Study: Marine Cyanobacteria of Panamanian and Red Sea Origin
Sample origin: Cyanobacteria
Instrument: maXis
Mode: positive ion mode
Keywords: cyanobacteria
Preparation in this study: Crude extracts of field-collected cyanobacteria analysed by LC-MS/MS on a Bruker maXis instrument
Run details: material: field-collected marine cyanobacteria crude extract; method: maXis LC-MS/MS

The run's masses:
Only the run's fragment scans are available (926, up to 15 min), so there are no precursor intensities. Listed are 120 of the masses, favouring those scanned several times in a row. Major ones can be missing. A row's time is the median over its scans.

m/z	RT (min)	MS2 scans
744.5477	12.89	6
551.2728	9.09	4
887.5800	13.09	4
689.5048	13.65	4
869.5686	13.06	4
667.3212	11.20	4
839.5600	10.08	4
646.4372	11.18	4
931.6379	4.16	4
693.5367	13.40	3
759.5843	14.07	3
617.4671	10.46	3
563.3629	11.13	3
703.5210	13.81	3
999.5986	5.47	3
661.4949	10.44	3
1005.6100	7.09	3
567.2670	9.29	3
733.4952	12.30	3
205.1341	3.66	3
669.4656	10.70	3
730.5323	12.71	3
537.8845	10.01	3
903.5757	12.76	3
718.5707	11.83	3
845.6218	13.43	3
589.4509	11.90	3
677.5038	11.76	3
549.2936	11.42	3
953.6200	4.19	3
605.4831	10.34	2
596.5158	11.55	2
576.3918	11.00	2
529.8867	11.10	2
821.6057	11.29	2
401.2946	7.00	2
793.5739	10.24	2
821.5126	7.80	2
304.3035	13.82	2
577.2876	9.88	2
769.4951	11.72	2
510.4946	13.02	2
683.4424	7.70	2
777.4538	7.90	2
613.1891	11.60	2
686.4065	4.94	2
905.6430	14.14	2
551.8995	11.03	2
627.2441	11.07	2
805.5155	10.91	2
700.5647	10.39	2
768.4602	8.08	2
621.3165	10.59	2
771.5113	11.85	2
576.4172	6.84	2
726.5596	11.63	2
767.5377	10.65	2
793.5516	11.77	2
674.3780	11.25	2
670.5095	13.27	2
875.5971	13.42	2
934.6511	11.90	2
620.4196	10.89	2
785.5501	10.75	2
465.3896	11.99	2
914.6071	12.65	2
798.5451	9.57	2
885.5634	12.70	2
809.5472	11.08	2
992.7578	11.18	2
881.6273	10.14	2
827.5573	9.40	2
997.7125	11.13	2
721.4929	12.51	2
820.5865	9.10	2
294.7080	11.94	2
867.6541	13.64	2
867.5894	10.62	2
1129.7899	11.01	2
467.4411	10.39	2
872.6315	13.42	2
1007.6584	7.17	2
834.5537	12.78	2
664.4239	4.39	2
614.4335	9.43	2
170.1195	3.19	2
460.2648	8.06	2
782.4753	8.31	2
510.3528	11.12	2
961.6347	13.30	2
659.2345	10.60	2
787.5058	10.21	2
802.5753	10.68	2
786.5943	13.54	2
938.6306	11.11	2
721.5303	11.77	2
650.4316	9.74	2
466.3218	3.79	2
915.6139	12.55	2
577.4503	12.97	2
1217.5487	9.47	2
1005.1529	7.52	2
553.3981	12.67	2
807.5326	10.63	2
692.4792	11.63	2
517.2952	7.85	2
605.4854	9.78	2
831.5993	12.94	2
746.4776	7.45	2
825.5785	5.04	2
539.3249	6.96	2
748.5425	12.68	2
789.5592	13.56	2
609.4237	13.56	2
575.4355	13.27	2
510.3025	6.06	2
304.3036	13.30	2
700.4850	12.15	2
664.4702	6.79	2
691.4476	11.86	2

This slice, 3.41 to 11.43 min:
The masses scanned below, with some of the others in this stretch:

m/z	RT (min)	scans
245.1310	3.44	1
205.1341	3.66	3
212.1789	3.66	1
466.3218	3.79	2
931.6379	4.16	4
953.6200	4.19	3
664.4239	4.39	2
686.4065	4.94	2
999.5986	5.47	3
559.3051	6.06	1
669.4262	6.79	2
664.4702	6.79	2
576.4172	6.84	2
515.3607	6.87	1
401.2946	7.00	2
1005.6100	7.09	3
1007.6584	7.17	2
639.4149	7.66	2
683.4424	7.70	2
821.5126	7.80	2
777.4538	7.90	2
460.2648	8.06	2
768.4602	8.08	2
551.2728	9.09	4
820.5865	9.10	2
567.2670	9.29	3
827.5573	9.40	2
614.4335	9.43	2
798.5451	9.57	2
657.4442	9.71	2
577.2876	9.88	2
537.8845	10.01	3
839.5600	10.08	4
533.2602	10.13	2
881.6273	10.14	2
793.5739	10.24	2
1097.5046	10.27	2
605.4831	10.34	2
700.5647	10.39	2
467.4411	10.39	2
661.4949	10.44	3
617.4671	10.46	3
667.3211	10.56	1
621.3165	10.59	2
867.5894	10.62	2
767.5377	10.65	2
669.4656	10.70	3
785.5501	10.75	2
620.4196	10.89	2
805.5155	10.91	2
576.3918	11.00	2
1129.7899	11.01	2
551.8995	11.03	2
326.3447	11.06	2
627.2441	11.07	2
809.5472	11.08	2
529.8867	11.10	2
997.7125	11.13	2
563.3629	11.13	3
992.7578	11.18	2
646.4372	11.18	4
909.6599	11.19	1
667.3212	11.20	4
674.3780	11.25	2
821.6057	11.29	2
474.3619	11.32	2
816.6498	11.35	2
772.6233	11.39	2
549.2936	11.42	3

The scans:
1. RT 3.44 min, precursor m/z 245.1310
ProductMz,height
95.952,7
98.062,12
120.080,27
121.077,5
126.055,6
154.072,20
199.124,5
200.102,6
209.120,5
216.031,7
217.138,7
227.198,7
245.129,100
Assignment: [M+H]+ of C14H16N2O2; a weak lead is cyclo(L-Phe-D-Pro), O=C1NC(Cc2ccccc2)C(=O)N2CCCC12 or something close to it. (p = 0.58).
Assigned peaks: 98.062 = C5H8NO+ | 120.080 = C8H10N+ | 121.077 = C7H9N2+ | 126.055 = C6H8NO2+ | 199.124 = C13H15N2+ | 245.129 = C14H17N2O2+ (precursor)
Possible structures for C14H16N2O2 [M+H]+ (probability): 34% cyclo(L-Phe-D-Pro), O=C1NC(Cc2ccccc2)C(=O)N2CCCC12 | 66% not listed

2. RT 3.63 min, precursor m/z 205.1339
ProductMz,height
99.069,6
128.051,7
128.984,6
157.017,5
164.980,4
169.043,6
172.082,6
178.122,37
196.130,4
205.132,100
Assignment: C12H17N2O+; most likely C12H16N2O as [M+H]+. No structure assigned. This scan alone may not settle the call. (p = 0.71).
Assigned peaks: 128.051 = C9H6N+ | 178.122 = C11H16NO+ | 205.132 = C12H17N2O+ (precursor)
Possible structures for C12H16N2O [M+H]+ (probability): 23% Dimethyltryptamine-N-oxide, C[N+](C)([O-])CCc1c[nH]c2ccccc12 | 77% not listed

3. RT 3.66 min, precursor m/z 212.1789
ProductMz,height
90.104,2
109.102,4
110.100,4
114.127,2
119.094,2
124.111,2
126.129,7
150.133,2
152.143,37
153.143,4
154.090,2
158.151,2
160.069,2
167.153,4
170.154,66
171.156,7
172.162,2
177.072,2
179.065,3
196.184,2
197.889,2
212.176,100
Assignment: C11H22N3O+; most likely C11H21N3O as [M+H]+. No structure assigned. (p = 0.78).
Assigned peaks: 109.102 = C8H13+ | 126.129 = C8H16N+ | 152.143 = C10H18N+ | 167.153 = C10H19N2+ | 170.154 = C10H20NO+ | 212.176 = C11H22N3O+ (precursor)

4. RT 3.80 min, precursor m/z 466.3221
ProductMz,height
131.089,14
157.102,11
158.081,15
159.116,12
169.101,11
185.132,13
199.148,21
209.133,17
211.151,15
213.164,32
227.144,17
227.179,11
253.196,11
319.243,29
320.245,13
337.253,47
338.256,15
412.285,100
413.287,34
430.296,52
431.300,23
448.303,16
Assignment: Likely glycocholic acid, CC(CCC(=O)NCC(=O)O)C1CCC2C3C(O)CC4CC(O)CCC4(C)C3CC(O)C12C (C26H43NO6, [M+H]+). (p = 0.88).
Assigned peaks: 157.102 = C12H13+ | 158.081 = C7H12NO3+ from *C(C)CCC(=O)NCC(=O)O | 159.116 = C12H15+ | 169.101 = C13H13+ | 185.132 = C14H17+ | 199.148 = C15H19+ | 209.133 = C16H17+ | 213.164 = C16H21+ | 227.144 = C16H19O+ | 227.179 = C17H23+ | 253.196 = C19H25+ | 319.243 = C24H31+ | 337.253 = C24H33O+ | 412.285 = C26H38NO3+ | 430.296 = C26H40NO4+ | 448.303 = C26H42NO5+
Possible structures for C26H43NO6 [M+H]+ (probability): 88% glycocholic acid, CC(CCC(=O)NCC(=O)O)C1CCC2C3C(O)CC4CC(O)CCC4(C)C3CC(O)C12C | 12% not listed

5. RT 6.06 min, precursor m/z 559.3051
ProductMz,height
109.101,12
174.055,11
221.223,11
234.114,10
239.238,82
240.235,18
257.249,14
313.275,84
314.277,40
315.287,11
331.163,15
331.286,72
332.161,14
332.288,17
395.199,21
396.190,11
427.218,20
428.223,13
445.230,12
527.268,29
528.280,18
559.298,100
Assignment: C25H49O11S+; most likely C25H48O11S as [M+H]+. No structure assigned. What was isolated is the M+2 isotope of that ion. (p = 0.84)

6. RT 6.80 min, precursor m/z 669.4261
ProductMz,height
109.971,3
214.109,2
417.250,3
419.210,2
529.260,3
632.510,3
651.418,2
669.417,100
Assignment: Ion formula probably C34H62NaO11+. This ion alone may not settle the call.

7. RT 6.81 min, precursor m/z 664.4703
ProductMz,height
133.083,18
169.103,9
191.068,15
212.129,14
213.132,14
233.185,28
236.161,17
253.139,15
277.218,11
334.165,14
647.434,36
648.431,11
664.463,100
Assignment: Ion formula probably C34H66NO11+. This scan alone may not settle the call. (p = 0.87).
Assigned peaks: 169.103 = C13H13+ | 212.129 = C11H18NO3+ | 277.218 = C18H29O2+ | 334.165 = C18H24NO5+ | 647.434 = C34H63O11+ | 648.431 = C33H62NO11+ | 664.463 = C34H66NO11+ (precursor)

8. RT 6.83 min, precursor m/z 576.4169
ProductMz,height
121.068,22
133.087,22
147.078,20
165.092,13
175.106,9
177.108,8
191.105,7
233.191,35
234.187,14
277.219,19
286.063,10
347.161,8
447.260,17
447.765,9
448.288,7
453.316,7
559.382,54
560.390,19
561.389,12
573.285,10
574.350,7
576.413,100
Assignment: Ion formula probably C30H58NO9+. This scan alone may not settle the call. (p = 0.70).
Assigned peaks: 133.087 = C6H13O3+ | 165.092 = C10H13O2+ | 191.105 = C12H15O2+ | 233.191 = C16H25O+ | 234.187 = C15H24NO+ | 277.219 = C18H29O2+ | 447.260 = C22H39O9+ | 448.288 = C22H42NO8+ | 559.382 = C30H55O9+ | 576.413 = C30H58NO9+ (precursor)

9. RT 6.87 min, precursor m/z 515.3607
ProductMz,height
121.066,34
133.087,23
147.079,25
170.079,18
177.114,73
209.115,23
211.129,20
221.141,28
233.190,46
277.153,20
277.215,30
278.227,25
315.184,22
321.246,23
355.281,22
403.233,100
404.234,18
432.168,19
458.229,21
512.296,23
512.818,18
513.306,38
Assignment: Ion formula probably C28H51O8+. This ion alone may not settle the call. (p = 0.68).
Assigned peaks: 121.066 = C8H9O+ | 147.079 = C10H11O+ | 209.115 = C12H17O3+ | 233.190 = C16H25O+ | 277.215 = C18H29O2+ | 321.246 = C20H33O3+ | 355.281 = C21H39O4+ | 403.233 = C20H35O8+

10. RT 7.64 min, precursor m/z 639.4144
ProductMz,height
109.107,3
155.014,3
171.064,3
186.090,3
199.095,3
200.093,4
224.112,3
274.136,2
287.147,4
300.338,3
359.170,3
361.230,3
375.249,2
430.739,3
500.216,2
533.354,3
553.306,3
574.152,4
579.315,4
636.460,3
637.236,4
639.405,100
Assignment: Ion formula probably C33H60NaO10+. This ion alone may not settle the call.

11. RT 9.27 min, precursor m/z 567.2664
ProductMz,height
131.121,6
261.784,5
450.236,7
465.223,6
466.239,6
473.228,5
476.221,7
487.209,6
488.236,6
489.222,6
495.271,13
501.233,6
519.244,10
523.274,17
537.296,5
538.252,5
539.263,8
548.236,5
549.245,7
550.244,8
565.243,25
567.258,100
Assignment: Ion formula probably C33H35N4O5+. This scan alone may not settle the call. (p = 0.66).
Assigned peaks: 465.223 = C30H29N2O3+ | 487.209 = C31H27N4O2+ | 488.236 = C32H30N3O2+ | 489.222 = C32H29N2O3+ | 495.271 = C31H35N4O2+ | 519.244 = C32H31N4O3+ | 523.274 = C32H35N4O3+ | 539.263 = C32H35N4O4+ | 549.245 = C33H33N4O4+ | 567.258 = C33H35N4O5+ (precursor)

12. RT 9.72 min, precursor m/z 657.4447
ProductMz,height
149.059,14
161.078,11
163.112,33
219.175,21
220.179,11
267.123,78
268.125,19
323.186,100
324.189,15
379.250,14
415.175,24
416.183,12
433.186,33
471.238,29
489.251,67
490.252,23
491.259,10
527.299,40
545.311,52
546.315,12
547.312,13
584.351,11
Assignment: Tentatively CC(C)(C)c1cc(CCC(=O)OCC(CO)(CO)COC(=O)CCc2cc(C(C)(C)C)c(O)c(C(C)(C)C)c2)cc(C(C)(C)C)c1O (C39H60O8, [M+H]+). (p = 0.57).
Assigned peaks: 149.059 = C9H9O2+ | 163.112 = C11H15O+ | 219.175 = C15H23O+ | 267.123 = C14H19O5+ | 323.186 = C18H27O5+ | 379.250 = C22H35O5+ | 415.175 = C23H27O7+ | 433.186 = C23H29O8+ | 471.238 = C27H35O7+ | 489.251 = C27H37O8+ | 527.299 = C31H43O7+ | 545.311 = C31H45O8+
Possible structures for C39H60O8 [M+H]+ (probability): 57% CC(C)(C)c1cc(CCC(=O)OCC(CO)(CO)COC(=O)CCc2cc(C(C)(C)C)c(O)c(C(C)(C)C)c2)cc(C(C)(C)C)c1O | 4% CC(C)(C)c1cc(CCC(=O)OCC(C)(COC(=O)CCc2cc(C(C)(C)C)c(O)c(C(C)(C)C)c2)C(O)O)cc(C(C)(C)C)c1O | 39% not listed

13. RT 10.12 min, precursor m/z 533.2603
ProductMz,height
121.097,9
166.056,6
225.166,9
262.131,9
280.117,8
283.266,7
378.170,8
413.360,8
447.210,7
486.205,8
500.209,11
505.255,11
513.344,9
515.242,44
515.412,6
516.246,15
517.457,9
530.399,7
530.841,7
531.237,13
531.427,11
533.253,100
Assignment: Ion formula probably C33H33N4O3+. This scan alone may not settle the call. (p = 0.61).
Assigned peaks: 121.097 = C4H13N2O2+ | 225.166 = C17H21+ | 447.210 = C30H27N2O2+ | 505.255 = C32H33N4O2+ | 515.242 = C33H31N4O2+ | 533.253 = C33H33N4O3+ (precursor)

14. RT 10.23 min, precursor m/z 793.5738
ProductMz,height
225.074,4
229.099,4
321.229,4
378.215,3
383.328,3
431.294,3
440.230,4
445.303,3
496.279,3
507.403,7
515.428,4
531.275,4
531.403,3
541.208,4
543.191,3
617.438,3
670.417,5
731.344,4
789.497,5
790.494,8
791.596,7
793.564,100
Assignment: Ion formula probably C46H82O8P+. This ion alone may not settle the call.

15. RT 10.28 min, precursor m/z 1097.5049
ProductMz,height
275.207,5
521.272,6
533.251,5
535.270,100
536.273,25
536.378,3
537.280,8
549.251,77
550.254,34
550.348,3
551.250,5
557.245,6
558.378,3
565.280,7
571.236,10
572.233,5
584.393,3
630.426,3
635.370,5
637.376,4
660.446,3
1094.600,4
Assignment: Ion formula probably C66H65N8O8+. This ion alone may not settle the call. Much of the strong signal is not assigned to this ion.

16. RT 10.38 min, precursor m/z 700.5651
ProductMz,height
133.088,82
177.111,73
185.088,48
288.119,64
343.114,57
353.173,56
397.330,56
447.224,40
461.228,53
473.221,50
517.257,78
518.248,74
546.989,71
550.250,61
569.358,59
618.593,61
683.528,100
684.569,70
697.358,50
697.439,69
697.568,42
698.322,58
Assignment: Ion formula probably C36H78NO11+. This scan alone may not settle the call.

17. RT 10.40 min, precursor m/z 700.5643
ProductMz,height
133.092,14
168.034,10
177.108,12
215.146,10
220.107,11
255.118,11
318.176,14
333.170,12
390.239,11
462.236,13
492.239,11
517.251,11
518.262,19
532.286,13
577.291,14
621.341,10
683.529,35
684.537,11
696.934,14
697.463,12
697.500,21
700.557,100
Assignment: Ion formula probably C36H78NO11+. This scan alone may not settle the call.

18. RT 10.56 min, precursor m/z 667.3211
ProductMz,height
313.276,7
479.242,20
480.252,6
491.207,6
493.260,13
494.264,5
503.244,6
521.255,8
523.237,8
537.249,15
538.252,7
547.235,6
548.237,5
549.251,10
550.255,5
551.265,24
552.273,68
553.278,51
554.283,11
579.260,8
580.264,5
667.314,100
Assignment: C38H43N4O7+; most likely C38H42N4O7 as [M+H]+. No structure assigned. (p = 0.80).
Assigned peaks: 521.255 = C32H33N4O3+ | 547.235 = C33H31N4O4+ | 549.251 = C33H33N4O4+ | 551.265 = C33H35N4O4+ | 553.278 = C33H37N4O4+ | 579.260 = C34H35N4O5+ | 667.314 = C38H43N4O7+ (precursor)

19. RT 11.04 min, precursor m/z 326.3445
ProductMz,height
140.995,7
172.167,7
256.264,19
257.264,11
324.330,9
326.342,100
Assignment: [M+H]+ of C21H43NO; probably amylamine-C16:0, CCCCCCCCCCCCCCCC(=O)NCCCCC or a near isomer.

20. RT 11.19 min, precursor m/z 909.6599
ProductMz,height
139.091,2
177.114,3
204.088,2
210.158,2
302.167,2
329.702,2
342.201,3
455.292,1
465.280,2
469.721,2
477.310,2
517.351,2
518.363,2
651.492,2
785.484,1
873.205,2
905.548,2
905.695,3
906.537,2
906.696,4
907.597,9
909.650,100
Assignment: Ion formula probably C52H93O12+. This ion alone may not settle the call.

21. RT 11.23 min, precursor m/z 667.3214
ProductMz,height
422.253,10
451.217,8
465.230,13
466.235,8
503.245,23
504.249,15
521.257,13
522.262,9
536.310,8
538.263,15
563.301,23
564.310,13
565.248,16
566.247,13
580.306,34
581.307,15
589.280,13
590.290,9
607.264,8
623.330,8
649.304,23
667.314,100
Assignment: Ion formula probably C38H43N4O7+. (p = 0.55).
Assigned peaks: 521.257 = C32H33N4O3+ | 536.310 = C36H42NO3+ | 538.263 = C34H36NO5+ | 565.248 = C33H33N4O5+ | 589.280 = C36H37N4O4+ | 623.330 = C37H43N4O5+ | 649.304 = C38H41N4O6+ | 667.314 = C38H43N4O7+ (precursor)

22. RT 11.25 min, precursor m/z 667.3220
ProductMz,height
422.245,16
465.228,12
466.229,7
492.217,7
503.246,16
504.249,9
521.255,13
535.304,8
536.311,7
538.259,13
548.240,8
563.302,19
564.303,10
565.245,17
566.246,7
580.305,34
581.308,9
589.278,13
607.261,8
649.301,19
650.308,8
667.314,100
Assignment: Ion formula probably C38H43N4O7+. (p = 0.55).
Assigned peaks: 521.255 = C32H33N4O3+ | 536.311 = C36H42NO3+ | 565.245 = C33H33N4O5+ | 566.246 = C37H32N3O3+ | 589.278 = C36H37N4O4+ | 607.261 = C35H35N4O6+ | 649.301 = C38H41N4O6+ | 667.314 = C38H43N4O7+ (precursor)

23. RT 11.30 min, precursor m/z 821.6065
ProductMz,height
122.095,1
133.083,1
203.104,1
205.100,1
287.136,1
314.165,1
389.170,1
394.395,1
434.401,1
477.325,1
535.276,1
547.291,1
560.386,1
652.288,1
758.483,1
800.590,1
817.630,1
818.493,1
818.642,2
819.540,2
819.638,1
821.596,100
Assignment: Ion formula probably C46H87NaO8P+. This ion alone may not settle the call.

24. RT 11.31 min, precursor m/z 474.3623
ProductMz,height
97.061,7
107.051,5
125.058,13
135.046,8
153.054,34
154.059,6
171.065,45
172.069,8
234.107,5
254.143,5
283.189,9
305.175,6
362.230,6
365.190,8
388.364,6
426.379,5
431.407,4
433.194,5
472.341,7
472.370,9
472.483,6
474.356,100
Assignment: Ion formula probably C29H48NO4+. This scan alone may not settle the call. (p = 0.77).
Assigned peaks: 125.058 = C7H9O2+ | 135.046 = C8H7O2+ | 153.054 = C8H9O3+ | 171.065 = C8H11O4+ | 283.189 = C16H27O4+ | 305.175 = C18H25O4+ | 362.230 = C21H32NO4+ | 474.356 = C29H48NO4+ (precursor)

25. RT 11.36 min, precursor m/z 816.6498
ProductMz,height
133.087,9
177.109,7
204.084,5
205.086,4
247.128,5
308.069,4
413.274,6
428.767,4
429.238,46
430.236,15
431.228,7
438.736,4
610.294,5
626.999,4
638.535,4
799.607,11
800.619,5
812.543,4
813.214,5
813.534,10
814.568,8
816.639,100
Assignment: Tentatively the lipid PC 38:1 (C46H90NO8P, [M+H]+). This scan alone may not settle the call. (p = 0.67).
Assigned peaks: 205.086 = C12H13O3+ | 800.619 = C45H87NO8P+ | 816.639 = C46H91NO8P+ (precursor)

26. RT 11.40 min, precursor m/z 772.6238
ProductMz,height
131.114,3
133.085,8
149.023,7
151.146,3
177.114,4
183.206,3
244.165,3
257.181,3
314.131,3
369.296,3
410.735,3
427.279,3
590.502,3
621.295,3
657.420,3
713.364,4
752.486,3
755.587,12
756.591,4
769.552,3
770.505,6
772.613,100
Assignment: Ion formula probably C44H87NO7P+. This spectrum alone may not be enough to confirm it.

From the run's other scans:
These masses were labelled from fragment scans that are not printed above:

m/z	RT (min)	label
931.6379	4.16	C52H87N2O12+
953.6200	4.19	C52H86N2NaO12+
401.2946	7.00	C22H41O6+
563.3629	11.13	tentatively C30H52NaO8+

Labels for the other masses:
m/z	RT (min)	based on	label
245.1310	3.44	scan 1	tentatively cyclo(L-Phe-D-Pro) or an isomer, C14H16N2O2 [M+H]+
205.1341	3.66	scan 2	probably C12H16N2O [M+H]+
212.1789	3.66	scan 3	probably C11H21N3O [M+H]+
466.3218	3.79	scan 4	likely glycocholic acid, C26H43NO6 [M+H]+
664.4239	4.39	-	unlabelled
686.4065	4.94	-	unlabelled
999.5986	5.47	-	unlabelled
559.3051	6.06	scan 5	perhaps an isotope peak of C25H49O11S+
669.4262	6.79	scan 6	tentatively C34H62NaO11+
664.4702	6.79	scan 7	tentatively C34H66NO11+
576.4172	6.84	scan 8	tentatively C30H58NO9+
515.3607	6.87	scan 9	tentatively C28H51O8+
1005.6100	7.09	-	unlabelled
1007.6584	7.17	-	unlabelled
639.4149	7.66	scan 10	tentatively C33H60NaO10+, in a PEG-type series, so probably a contaminant
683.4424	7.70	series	likely a PEG-type polymer or detergent, in a series with steps of C2H4O
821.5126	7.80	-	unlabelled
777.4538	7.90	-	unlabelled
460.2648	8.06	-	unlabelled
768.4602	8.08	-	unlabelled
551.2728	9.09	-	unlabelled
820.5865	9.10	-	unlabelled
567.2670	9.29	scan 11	tentatively C33H35N4O5+
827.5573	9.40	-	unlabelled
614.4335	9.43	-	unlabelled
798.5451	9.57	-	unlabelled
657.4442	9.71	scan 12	tentatively CC(C)(C)c1cc(CCC(=O)OCC(CO)(CO)COC(=O)CCc2cc(C(C)(C)C)c(O)c(C(C)(C)C)c2)cc(C(C)(C)C)c1O, C39H60O8 [M+H]+, usually a lab contaminant
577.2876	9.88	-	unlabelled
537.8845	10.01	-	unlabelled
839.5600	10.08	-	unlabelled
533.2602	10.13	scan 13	tentatively C33H33N4O3+
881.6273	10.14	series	likely a PEG-type polymer or detergent, in a series with steps of C2H4O
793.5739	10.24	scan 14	tentatively C46H82O8P+, in a PEG-type series, so probably a contaminant
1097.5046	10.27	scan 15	tentatively C66H65N8O8+ (the spectrum may be mixed)
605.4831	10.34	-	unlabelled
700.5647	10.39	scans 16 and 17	tentatively C36H78NO11+
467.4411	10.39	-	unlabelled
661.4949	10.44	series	likely a PEG-type polymer or detergent, in a series with steps of C2H4O
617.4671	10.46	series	likely a PEG-type polymer or detergent, in a series with steps of C2H4O
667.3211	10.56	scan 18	probably C38H42N4O7 [M+H]+
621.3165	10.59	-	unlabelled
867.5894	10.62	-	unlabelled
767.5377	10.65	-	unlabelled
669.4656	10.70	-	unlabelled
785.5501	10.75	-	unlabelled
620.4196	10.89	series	likely a PEG-type polymer or detergent, in a series with steps of C2H4O
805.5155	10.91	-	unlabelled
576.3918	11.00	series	likely a PEG-type polymer or detergent, in a series with steps of C2H4O
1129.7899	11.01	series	likely a PEG-type polymer or detergent, in a series with steps of C2H4O
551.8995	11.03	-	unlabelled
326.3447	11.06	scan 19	likely amylamine-C16:0 or an isomer, C21H43NO [M+H]+, usually a lab contaminant
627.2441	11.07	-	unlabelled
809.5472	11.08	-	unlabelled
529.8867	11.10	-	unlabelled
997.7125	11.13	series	likely a PEG-type polymer or detergent, in a series with steps of C2H4O
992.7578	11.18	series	likely a PEG-type polymer or detergent, in a series with steps of C2H4O
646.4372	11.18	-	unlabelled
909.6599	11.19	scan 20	tentatively C52H93O12+, in a PEG-type series, so probably a contaminant
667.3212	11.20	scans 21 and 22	tentatively C38H43N4O7+
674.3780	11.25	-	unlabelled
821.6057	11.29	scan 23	tentatively C46H87NaO8P+, in a PEG-type series, so probably a contaminant
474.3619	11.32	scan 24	tentatively C29H48NO4+
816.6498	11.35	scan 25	tentatively PC 38:1, C46H90NO8P [M+H]+, though it lies in a PEG-type series
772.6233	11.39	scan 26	tentatively C44H87NO7P+, in a PEG-type series, so probably a contaminant
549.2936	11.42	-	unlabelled